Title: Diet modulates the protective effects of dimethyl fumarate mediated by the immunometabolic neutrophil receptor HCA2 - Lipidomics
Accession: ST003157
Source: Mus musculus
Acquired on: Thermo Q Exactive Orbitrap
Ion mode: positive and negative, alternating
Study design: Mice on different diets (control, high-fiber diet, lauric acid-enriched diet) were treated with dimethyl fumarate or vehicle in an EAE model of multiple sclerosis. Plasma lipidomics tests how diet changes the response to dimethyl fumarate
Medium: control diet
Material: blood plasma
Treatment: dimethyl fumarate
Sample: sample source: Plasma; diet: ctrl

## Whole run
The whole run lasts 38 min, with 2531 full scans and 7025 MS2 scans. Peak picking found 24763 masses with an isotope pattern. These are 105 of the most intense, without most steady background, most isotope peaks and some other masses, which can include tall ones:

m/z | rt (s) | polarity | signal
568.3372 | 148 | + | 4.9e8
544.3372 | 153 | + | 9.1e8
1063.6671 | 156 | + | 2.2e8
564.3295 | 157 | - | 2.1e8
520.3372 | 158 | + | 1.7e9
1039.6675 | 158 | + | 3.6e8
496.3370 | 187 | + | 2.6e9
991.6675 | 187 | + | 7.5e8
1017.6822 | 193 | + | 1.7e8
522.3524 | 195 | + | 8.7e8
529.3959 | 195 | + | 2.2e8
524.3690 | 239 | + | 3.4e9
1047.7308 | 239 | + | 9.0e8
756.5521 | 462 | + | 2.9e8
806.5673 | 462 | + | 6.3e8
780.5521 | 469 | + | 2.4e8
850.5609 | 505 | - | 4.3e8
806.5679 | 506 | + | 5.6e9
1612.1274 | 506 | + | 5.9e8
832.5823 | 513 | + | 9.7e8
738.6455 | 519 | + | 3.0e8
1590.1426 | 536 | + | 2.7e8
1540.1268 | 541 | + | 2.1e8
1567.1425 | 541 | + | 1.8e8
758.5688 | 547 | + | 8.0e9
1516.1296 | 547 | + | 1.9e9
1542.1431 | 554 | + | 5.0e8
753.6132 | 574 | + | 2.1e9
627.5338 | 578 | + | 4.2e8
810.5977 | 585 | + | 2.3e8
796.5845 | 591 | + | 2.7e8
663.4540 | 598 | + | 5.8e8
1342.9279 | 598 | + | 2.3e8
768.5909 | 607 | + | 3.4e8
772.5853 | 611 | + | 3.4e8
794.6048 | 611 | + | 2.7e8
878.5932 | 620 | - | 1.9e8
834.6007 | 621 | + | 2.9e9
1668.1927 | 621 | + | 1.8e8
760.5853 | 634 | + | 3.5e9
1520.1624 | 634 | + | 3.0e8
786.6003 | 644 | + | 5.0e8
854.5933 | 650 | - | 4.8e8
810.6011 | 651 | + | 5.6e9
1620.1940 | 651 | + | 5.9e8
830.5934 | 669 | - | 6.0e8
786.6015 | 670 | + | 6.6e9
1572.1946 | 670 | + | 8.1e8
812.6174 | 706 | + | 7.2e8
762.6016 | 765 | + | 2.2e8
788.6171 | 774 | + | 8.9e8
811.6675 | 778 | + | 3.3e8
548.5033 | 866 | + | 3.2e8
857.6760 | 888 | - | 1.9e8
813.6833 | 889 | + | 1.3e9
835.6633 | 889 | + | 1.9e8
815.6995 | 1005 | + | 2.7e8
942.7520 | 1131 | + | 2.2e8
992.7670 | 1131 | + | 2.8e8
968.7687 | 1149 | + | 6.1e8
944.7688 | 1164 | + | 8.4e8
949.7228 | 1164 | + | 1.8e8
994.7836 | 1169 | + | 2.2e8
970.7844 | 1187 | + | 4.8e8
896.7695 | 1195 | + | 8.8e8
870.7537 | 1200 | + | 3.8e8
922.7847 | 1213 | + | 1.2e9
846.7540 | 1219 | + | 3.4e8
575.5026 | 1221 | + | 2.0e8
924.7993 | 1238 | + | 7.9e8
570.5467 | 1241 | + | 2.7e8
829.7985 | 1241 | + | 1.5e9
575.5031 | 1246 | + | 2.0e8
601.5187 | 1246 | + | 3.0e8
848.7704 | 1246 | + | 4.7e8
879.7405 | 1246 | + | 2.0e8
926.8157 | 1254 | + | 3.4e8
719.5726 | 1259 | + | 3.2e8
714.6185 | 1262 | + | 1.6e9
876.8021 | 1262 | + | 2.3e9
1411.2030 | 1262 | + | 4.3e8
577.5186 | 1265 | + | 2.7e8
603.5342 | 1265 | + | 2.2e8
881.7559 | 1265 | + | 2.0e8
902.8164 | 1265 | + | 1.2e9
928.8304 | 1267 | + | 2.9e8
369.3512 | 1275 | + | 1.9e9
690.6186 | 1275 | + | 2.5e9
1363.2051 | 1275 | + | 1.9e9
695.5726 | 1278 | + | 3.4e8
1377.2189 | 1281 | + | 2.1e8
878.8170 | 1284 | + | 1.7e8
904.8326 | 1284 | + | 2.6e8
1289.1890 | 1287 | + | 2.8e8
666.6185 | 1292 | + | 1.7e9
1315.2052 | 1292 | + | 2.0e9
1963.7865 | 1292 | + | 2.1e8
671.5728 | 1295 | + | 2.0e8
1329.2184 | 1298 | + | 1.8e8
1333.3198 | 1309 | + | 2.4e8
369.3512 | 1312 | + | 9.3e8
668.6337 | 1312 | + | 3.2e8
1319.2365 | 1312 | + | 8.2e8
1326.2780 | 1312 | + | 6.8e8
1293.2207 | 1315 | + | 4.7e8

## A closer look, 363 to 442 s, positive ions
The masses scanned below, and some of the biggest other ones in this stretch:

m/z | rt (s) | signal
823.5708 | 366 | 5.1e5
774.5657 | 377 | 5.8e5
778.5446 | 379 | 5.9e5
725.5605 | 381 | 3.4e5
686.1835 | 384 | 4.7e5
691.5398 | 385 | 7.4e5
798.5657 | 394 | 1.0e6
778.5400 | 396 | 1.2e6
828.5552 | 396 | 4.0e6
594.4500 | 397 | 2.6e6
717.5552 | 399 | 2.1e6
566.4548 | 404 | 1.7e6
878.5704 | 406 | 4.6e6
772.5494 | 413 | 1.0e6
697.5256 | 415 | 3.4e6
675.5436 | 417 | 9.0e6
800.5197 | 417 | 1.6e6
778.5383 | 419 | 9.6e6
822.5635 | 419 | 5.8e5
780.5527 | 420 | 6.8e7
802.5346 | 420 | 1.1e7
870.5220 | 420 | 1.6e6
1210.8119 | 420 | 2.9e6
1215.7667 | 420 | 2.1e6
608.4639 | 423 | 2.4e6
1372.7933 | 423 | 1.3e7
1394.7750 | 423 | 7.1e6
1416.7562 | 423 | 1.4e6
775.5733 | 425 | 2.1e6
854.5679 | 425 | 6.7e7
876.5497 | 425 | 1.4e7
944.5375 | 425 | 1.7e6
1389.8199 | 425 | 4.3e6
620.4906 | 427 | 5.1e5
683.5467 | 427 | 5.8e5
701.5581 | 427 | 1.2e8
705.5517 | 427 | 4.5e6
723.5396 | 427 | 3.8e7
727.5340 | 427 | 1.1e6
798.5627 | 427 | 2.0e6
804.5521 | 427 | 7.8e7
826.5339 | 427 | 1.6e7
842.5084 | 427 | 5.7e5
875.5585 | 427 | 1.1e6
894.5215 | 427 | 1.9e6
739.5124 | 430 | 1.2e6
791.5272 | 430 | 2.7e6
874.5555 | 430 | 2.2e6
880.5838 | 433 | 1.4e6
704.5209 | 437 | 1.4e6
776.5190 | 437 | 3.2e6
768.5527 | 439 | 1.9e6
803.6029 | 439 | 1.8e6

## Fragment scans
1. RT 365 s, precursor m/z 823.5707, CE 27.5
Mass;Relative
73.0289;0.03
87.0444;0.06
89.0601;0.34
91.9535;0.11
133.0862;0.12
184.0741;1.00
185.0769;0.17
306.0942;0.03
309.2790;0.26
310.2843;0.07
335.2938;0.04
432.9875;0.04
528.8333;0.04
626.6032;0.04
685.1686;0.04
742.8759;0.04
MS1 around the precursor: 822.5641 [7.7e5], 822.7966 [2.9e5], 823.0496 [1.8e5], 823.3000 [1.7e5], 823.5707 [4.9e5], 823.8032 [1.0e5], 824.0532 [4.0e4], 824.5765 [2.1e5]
By mass alone: 89.0601 C4H9O2+, 87.0444 C4H7O2+. Often a marker: 89.0601 (polyethylene glycol unit); isomers are possible.

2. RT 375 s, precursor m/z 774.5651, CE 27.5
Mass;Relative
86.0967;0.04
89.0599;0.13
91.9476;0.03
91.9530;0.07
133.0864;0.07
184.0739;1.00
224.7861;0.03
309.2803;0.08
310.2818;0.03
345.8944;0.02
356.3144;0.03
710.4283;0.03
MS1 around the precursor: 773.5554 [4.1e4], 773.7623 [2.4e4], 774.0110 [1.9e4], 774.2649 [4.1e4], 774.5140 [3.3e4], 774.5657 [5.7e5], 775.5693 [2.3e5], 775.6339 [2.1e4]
Best ion formula, uncertain: C42H81NO9P+. (p = 0.71). Class: Glycerophospholipids.
Assigned peaks: 184.0739 C5H15NO4P+; 309.2803 C20H37O2+

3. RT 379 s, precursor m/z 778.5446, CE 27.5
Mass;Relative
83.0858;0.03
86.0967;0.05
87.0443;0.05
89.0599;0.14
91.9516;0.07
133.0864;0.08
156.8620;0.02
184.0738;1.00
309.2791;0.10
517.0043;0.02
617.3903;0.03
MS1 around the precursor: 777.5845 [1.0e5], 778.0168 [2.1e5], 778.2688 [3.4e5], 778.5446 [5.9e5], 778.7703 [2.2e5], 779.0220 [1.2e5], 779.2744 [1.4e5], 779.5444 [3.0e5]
By mass alone: 89.0599 C4H9O2+, 87.0443 C4H7O2+. The spectrum may be mixed.

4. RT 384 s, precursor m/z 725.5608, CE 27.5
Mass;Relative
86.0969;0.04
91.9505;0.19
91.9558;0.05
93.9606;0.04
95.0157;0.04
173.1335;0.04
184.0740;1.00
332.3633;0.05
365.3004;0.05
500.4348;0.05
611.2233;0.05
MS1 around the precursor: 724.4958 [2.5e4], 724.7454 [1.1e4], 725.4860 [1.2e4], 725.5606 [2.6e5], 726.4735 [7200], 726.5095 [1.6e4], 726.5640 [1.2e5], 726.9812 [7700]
Tentatively the lipid SM 36:4;O2 (C41H77N2O6P, [M+H]+). (p = 0.59).
Assigned peaks: 86.0969 C5H12N+; 173.1335 C13H17+; 184.0740 C5H15NO4P+

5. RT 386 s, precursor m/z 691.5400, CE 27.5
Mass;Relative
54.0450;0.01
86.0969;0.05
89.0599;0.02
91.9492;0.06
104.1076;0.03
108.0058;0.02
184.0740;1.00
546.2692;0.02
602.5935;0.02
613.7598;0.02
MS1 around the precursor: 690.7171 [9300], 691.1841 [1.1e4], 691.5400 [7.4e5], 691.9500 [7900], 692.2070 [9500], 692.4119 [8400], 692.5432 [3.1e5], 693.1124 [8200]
Likely the lipid SM 32:1;O3 (C37H75N2O7P, [M+H]+). A better scan would help confirm this. (p = 0.75).
Assigned peaks: 86.0969 C5H12N+; 184.0740 C5H15NO4P+

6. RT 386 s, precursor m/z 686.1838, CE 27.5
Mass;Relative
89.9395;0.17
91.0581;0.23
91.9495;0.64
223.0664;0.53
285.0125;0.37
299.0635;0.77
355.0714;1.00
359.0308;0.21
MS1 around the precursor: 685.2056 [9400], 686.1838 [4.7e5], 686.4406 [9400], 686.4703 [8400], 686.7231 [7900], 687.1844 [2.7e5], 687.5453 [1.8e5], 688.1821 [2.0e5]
Likely siloxane background ion. (p = 0.95)

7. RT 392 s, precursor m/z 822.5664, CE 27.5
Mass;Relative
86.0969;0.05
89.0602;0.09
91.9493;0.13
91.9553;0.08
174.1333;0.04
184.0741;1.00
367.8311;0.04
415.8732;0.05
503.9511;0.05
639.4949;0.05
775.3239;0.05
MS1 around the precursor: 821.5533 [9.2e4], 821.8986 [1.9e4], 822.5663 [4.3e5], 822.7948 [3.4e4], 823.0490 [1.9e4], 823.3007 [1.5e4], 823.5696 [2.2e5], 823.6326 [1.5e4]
Tentatively the lipid PC 38:6;O (C46H80NO9P, [M+H]+). (p = 0.57).
Assigned peaks: 86.0969 C5H12N+; 184.0741 C5H15NO4P+

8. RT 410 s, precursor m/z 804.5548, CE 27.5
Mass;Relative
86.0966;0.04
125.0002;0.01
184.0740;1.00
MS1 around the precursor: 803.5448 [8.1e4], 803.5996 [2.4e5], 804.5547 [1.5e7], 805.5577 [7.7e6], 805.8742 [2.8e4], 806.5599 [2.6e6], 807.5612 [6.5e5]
Lipid PC 38:7 (C46H78NO8P, [M+H]+); chains and positions are not fixed. (p = 1.00).
Assigned peaks: 86.0966 C5H12N+; 184.0740 C5H15NO4P+

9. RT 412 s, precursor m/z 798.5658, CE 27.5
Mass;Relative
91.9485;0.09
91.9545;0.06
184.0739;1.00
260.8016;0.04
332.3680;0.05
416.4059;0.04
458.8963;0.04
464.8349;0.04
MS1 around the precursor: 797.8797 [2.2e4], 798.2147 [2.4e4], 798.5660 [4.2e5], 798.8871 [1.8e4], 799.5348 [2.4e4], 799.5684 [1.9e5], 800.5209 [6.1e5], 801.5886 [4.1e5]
Ion formula C42H82NNaO9P+; adduct and structure open. (p = 0.90) Class: Glycerophospholipids. Another ion of the same compound would help confirm this.

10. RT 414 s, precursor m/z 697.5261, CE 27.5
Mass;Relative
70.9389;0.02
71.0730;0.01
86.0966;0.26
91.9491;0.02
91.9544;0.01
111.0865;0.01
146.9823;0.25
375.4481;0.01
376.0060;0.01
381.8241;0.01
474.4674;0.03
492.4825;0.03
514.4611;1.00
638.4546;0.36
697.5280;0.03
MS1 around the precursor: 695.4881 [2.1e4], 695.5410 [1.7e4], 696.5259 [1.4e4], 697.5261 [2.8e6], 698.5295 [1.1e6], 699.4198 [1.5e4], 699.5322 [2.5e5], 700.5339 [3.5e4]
Lipid SM 32:1;O2 (C37H75N2O6P, [M+Na]+); chains and positions are not fixed. (p = 0.96).
Assigned peaks: 86.0966 C5H12N+; 146.9823 C2H5NaO4P+; 638.4546 C34H66NNaO6P+ (C3H9N lost); 697.5280 precursor

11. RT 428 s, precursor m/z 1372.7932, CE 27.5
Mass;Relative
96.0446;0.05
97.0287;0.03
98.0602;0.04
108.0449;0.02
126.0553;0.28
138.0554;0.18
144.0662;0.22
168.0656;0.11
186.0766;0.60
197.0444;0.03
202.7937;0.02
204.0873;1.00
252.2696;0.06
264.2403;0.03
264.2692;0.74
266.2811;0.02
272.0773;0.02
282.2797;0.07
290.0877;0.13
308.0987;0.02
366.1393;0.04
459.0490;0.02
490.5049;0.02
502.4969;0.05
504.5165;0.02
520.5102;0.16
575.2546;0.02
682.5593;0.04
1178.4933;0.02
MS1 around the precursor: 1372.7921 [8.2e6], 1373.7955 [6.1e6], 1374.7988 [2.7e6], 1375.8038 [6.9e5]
Tentatively CCCCCCCCCCCCCC=CC(O)C(COC1OC(CO)C(OC2OC(CO)C(OC3OC(CO)C(O)C(O)C3NC(C)=O)C(OC3(C(=O)O)CC(O)C(NC(=O)CO)C(C(O)C(O)CO)O3)C2O)C(O)C1O)NC(=O)CCCCCCCCCCCCCCC or a related isomer (C65H117N3O27, [M+H]+). (p = 0.52).
Assigned peaks: 96.0446 C5H6NO+; 126.0553 C6H8NO2+; 138.0554 C7H8NO2+; 144.0662 C6H10NO3+; 168.0656 C8H10NO3+; 186.0766 C8H12NO4+; 204.0873 C8H14NO5+; 252.2696 C17H34N+; 264.2692 C18H34N+; 282.2797 C18H36NO+; 290.0877 C11H16NO8+; 366.1393 C14H24NO10+
Chance of each structure for C65H117N3O27 [M+H]+: CCCCCCCCCCCCCC=CC(O)C(COC1OC(CO)C(OC2OC(CO)C(OC3OC(CO)C(O)C(O)C3NC(C)=O)C(OC3(C(=O)O)CC(O)C(NC(=O)CO)C(C(O)C(O)CO)O3)C2O)C(O)C1O)NC(=O)CCCCCCCCCCCCCCC (0.38); something else (0.62)

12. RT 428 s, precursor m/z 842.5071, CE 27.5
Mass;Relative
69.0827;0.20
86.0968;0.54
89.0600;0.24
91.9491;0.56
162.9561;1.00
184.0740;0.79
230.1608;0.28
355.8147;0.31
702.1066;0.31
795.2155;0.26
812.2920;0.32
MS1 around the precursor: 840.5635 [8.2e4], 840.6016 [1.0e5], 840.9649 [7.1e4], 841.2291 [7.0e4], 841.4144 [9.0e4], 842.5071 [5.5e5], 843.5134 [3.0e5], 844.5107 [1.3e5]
This mass peaks at the same time as that of scan 8, and the two masses fit one molecule, C46H78NO8P, as [M+H]+ there and [M+K]+ here. Going by this scan only: By mass alone: 89.0600 C4H9O2+, 86.0968 C5H12N+. Often a marker: 89.0600 (polyethylene glycol unit); isomers are possible.

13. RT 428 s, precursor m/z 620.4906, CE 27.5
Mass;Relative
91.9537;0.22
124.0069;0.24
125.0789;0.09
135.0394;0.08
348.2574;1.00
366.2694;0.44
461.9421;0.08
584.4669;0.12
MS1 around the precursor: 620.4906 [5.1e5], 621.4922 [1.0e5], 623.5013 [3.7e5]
Ion C34H70NO6S+, likely [M+H]+ of C34H69NO6S; structure open. (p = 0.94). Class: Fatty Acyls.
Assigned peaks: 124.0069 C2H6NO3S+; 348.2574 C18H38NO3S+; 366.2694 C18H40NO4S+
Chance of each structure for C34H69NO6S [M+H]+: CCCCCCCCCCCCCCCC(O)C(CS(=O)(=O)O)NC(=O)C(O)CCCCCCCCCCCCCC (0.21); CC(C)CCCCCCCCCCCCC(O)C(CS(=O)(=O)O)NC(=O)C(O)CCCCCCCCCCCC(C)C (in silico) (0.04); something else (0.75)

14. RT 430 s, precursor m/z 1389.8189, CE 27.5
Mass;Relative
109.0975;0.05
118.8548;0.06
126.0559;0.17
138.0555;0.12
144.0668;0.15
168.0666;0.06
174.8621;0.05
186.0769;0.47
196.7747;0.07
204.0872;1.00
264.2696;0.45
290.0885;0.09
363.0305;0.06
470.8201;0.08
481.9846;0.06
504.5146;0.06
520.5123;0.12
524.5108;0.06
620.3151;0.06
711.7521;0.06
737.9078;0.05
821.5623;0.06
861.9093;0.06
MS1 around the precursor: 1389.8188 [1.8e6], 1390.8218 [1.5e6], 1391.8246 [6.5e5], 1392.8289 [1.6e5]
Appears at about the same time as scan 11, and the two masses fit one molecule, C65H117N3O27, as [M+H]+ there and [M+NH4]+ here. That would make the ion C65H121N4O27+.
Assigned peaks: 126.0559 C6H8NO2+; 138.0555 C7H8NO2+; 144.0668 C6H10NO3+; 168.0666 C8H10NO3+; 186.0769 C8H12NO4+; 204.0872 C8H14NO5+; 264.2696 C18H34N+; 290.0885 C11H16NO8+; 504.5146 C34H66NO+
Chance of each structure for C65H117N3O27 [M+NH4]+: CCCCCCCCCCCCCC=CC(O)C(COC1OC(CO)C(OC2OC(CO)C(OC3OC(CO)C(O)C(O)C3NC(C)=O)C(OC3(C(=O)O)CC(O)C(NC(=O)CO)C(C(O)C(O)CO)O3)C2O)C(O)C1O)NC(=O)CCCCCCCCCCCCCCC (0.16); something else (0.84)

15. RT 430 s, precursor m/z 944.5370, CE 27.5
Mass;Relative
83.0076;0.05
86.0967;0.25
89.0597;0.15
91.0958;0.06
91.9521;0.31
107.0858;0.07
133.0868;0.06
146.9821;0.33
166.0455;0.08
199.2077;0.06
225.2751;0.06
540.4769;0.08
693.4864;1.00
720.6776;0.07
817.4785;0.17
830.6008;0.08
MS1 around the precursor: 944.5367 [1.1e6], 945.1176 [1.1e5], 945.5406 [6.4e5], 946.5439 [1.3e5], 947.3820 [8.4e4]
By mass alone: 133.0868 C6H13O3+, 107.0858 C8H11+, 89.0597 C4H9O2+, 86.0967 C5H12N+. Often a marker: 86.0967 (leucine or isoleucine immonium); isomers are possible.

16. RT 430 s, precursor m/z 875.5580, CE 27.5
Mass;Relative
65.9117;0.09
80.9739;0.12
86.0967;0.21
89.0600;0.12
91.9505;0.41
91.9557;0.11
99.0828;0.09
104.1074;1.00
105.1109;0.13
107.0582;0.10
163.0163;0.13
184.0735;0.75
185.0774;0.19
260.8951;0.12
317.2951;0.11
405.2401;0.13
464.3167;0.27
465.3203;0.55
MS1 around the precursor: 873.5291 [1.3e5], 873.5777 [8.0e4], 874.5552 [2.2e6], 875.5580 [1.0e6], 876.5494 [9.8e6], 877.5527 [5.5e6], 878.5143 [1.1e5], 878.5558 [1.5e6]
By mass alone: 104.1074 C5H14NO+, 89.0600 C4H9O2+, 86.0967 C5H12N+. Often a marker: 104.1074 (choline); isomers are possible.

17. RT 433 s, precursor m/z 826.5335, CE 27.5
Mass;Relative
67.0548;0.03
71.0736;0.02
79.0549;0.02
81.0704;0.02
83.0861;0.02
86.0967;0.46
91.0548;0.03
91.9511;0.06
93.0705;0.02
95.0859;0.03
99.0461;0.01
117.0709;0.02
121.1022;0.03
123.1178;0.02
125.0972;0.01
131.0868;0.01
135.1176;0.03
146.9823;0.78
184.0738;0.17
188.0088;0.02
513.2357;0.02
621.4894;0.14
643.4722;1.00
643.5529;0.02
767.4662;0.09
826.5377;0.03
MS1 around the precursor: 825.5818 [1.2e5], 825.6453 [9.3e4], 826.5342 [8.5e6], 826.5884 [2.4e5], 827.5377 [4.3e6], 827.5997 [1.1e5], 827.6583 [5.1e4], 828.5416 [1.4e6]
This mass peaks at the same time as that of scan 8, and the two masses fit one molecule, C46H78NO8P, as [M+H]+ there and [M+Na]+ here. That would make the ion C46H78NNaO8P+.
Assigned peaks: 86.0967 C5H12N+; 146.9823 C2H5NaO4P+; 767.4662 C43H69NaO8P+ (C3H9N lost); 826.5377 precursor

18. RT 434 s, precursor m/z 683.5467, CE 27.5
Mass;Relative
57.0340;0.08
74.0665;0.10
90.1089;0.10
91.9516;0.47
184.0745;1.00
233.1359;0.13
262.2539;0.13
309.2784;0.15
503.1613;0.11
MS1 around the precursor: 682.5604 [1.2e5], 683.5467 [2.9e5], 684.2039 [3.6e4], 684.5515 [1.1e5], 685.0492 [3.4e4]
Tentatively the lipid SM 34:2;O2 (C39H77N2O6P, [M+H-H2O]+). (p = 0.59).
Assigned peaks: 57.0340 C3H5O+; 184.0745 C5H15NO4P+; 262.2539 C18H32N+; 309.2784 C20H37O2+

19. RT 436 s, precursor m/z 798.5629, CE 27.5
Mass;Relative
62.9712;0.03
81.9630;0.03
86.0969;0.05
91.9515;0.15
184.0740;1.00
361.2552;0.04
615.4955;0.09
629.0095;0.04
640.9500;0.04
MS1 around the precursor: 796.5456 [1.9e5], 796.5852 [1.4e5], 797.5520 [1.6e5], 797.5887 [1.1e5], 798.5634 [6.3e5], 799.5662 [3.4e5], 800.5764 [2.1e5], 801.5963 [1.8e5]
Likely the lipid PC 36:4;O (C44H80NO9P, [M+H]+). (p = 0.86).
Assigned peaks: 86.0969 C5H12N+; 184.0740 C5H15NO4P+

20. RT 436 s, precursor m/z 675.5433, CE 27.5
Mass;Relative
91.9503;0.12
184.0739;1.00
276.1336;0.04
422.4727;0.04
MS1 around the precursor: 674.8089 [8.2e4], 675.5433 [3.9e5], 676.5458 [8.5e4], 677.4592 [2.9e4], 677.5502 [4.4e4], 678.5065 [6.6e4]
This mass peaks at the same time as that of scan 10, and the two masses fit one molecule, C37H75N2O6P, as [M+Na]+ there and [M+H]+ here. Likely the lipid SM 32:1;O2 (C37H75N2O6P, [M+H]+). (p = 0.81).
Assigned peaks: 184.0739 C5H15NO4P+; 422.4727 C29H60N+

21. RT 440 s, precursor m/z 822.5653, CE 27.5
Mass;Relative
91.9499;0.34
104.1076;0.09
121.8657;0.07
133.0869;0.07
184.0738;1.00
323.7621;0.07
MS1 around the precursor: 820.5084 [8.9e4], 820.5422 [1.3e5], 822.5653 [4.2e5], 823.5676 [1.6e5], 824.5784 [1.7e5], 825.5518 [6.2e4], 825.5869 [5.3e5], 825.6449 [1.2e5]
Likely the lipid PC 38:6;O (C46H80NO9P, [M+H]+). (p = 0.71).
Assigned peaks: 104.1076 C5H14NO+; 184.0738 C5H15NO4P+

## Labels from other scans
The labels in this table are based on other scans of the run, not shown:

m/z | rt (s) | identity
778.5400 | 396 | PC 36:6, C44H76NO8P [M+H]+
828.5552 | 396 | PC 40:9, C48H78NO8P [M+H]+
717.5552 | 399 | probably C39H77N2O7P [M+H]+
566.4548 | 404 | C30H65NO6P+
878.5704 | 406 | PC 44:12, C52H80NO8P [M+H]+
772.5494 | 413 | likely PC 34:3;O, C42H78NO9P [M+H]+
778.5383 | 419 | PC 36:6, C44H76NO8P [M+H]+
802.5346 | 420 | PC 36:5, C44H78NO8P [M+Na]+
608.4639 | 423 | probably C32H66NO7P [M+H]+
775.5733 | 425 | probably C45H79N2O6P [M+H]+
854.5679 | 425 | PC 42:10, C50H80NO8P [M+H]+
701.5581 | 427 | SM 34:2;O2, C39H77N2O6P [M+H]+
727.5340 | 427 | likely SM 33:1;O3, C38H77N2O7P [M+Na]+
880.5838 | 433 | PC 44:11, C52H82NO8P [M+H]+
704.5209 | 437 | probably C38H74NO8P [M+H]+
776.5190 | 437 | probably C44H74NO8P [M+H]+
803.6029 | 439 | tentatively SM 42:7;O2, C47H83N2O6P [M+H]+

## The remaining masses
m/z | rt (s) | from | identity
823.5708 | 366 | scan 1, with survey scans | probably an isotope peak of 822.5646
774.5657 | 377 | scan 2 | tentatively C42H81NO9P+
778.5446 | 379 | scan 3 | unassigned
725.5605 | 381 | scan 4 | tentatively SM 36:4;O2, C41H77N2O6P [M+H]+
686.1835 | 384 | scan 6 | probably a siloxane background ion
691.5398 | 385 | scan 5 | likely SM 32:1;O3, C37H75N2O7P [M+H]+
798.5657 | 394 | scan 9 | probably C42H82NNaO9P+
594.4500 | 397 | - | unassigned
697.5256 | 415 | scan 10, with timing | probably [M+Na]+ of the molecule that gives 675.5436 (likely SM 32:1;O2)
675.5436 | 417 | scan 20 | likely SM 32:1;O2, C37H75N2O6P [M+H]+
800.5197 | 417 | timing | probably [M+Na]+ of the molecule that gives 778.5383 (PC 36:6)
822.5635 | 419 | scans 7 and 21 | likely PC 38:6;O, C46H80NO9P [M+H]+
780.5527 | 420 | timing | probably [M+H]+ of the molecule that gives 802.5346 (PC 36:5)
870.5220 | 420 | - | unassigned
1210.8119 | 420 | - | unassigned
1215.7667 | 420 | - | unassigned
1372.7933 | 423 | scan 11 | tentatively CCCCCCCCCCCCCC=CC(O)C(COC1OC(CO)C(OC2OC(CO)C(OC3OC(CO)C(O)C(O)C3NC(C)=O)C(OC3(C(=O)O)CC(O)C(NC(=O)CO)C(C(O)C(O)CO)O3)C2O)C(O)C1O)NC(=O)CCCCCCCCCCCCCCC or an isomer, C65H117N3O27 [M+H]+
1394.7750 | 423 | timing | probably [M+Na]+ of the molecule that gives 1372.7933 (C65H117N3O27)
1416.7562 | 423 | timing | probably [M+2Na-H]+ of the molecule that gives 1372.7933 (C65H117N3O27)
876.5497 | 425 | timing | probably [M+Na]+ of the molecule that gives 854.5679 (PC 42:10)
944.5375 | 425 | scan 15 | unassigned
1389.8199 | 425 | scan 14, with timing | probably [M+NH4]+ of the molecule that gives 1372.7933 (C65H117N3O27)
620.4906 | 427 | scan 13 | probably C34H69NO6S [M+H]+
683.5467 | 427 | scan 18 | tentatively SM 34:2;O2, C39H77N2O6P [M+H-H2O]+
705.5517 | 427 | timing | probably [M+H]+ of the molecule that gives 727.5340 (likely SM 33:1;O3)
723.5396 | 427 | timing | probably [M+Na]+ of the molecule that gives 701.5581 (SM 34:2;O2)
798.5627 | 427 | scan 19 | likely PC 36:4;O, C44H80NO9P [M+H]+
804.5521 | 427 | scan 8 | PC 38:7, C46H78NO8P [M+H]+
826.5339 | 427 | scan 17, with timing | probably [M+Na]+ of the molecule that gives 804.5521 (PC 38:7)
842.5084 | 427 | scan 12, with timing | probably [M+K]+ of the molecule that gives 804.5521 (PC 38:7)
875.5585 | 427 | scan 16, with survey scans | probably an isotope peak of 874.5555
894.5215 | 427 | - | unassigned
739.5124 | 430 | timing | probably [M+K]+ of the molecule that gives 701.5581 (SM 34:2;O2)
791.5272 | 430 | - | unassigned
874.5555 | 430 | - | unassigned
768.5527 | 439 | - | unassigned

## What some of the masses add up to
- At 417 s, 2 masses probably come from one molecule, likely SM 32:1;O2 (C37H75N2O6P): 675.5436 [M+H]+ and 697.5256 [M+Na]+.
- At 419 s, 2 masses probably come from one molecule, PC 36:6 (C44H76NO8P): 778.5383 [M+H]+ and 800.5197 [M+Na]+.
- At 420 s, 2 masses probably come from one molecule, PC 36:5 (C44H78NO8P): 802.5346 [M+Na]+ and 780.5527 [M+H]+.
- At 423 s, 4 masses probably come from one molecule, tentatively CCCCCCCCCCCCCC=CC(O)C(COC1OC(CO)C(OC2OC(CO)C(OC3OC(CO)C(O)C(O)C3NC(C)=O)C(OC3(C(=O)O)CC(O)C(NC(=O)CO)C(C(O)C(O)CO)O3)C2O)C(O)C1O)NC(=O)CCCCCCCCCCCCCCC or an isomer (C65H117N3O27): 1372.7933 [M+H]+, 1394.7750 [M+Na]+, 1389.8199 [M+NH4]+ and 1416.7562 [M+2Na-H]+.
- At 425 s, 2 masses probably come from one molecule, PC 42:10 (C50H80NO8P): 854.5679 [M+H]+ and 876.5497 [M+Na]+.
- At 427 s, 3 masses probably come from one molecule, PC 38:7 (C46H78NO8P): 804.5521 [M+H]+, 826.5339 [M+Na]+ and 842.5084 [M+K]+.
- At 427 s, 3 masses probably come from one molecule, SM 34:2;O2 (C39H77N2O6P): 701.5581 [M+H]+, 723.5396 [M+Na]+ and 739.5124 [M+K]+.
- At 427 s, 2 masses probably come from one molecule, likely SM 33:1;O3 (C38H77N2O7P): 727.5340 [M+Na]+ and 705.5517 [M+H]+.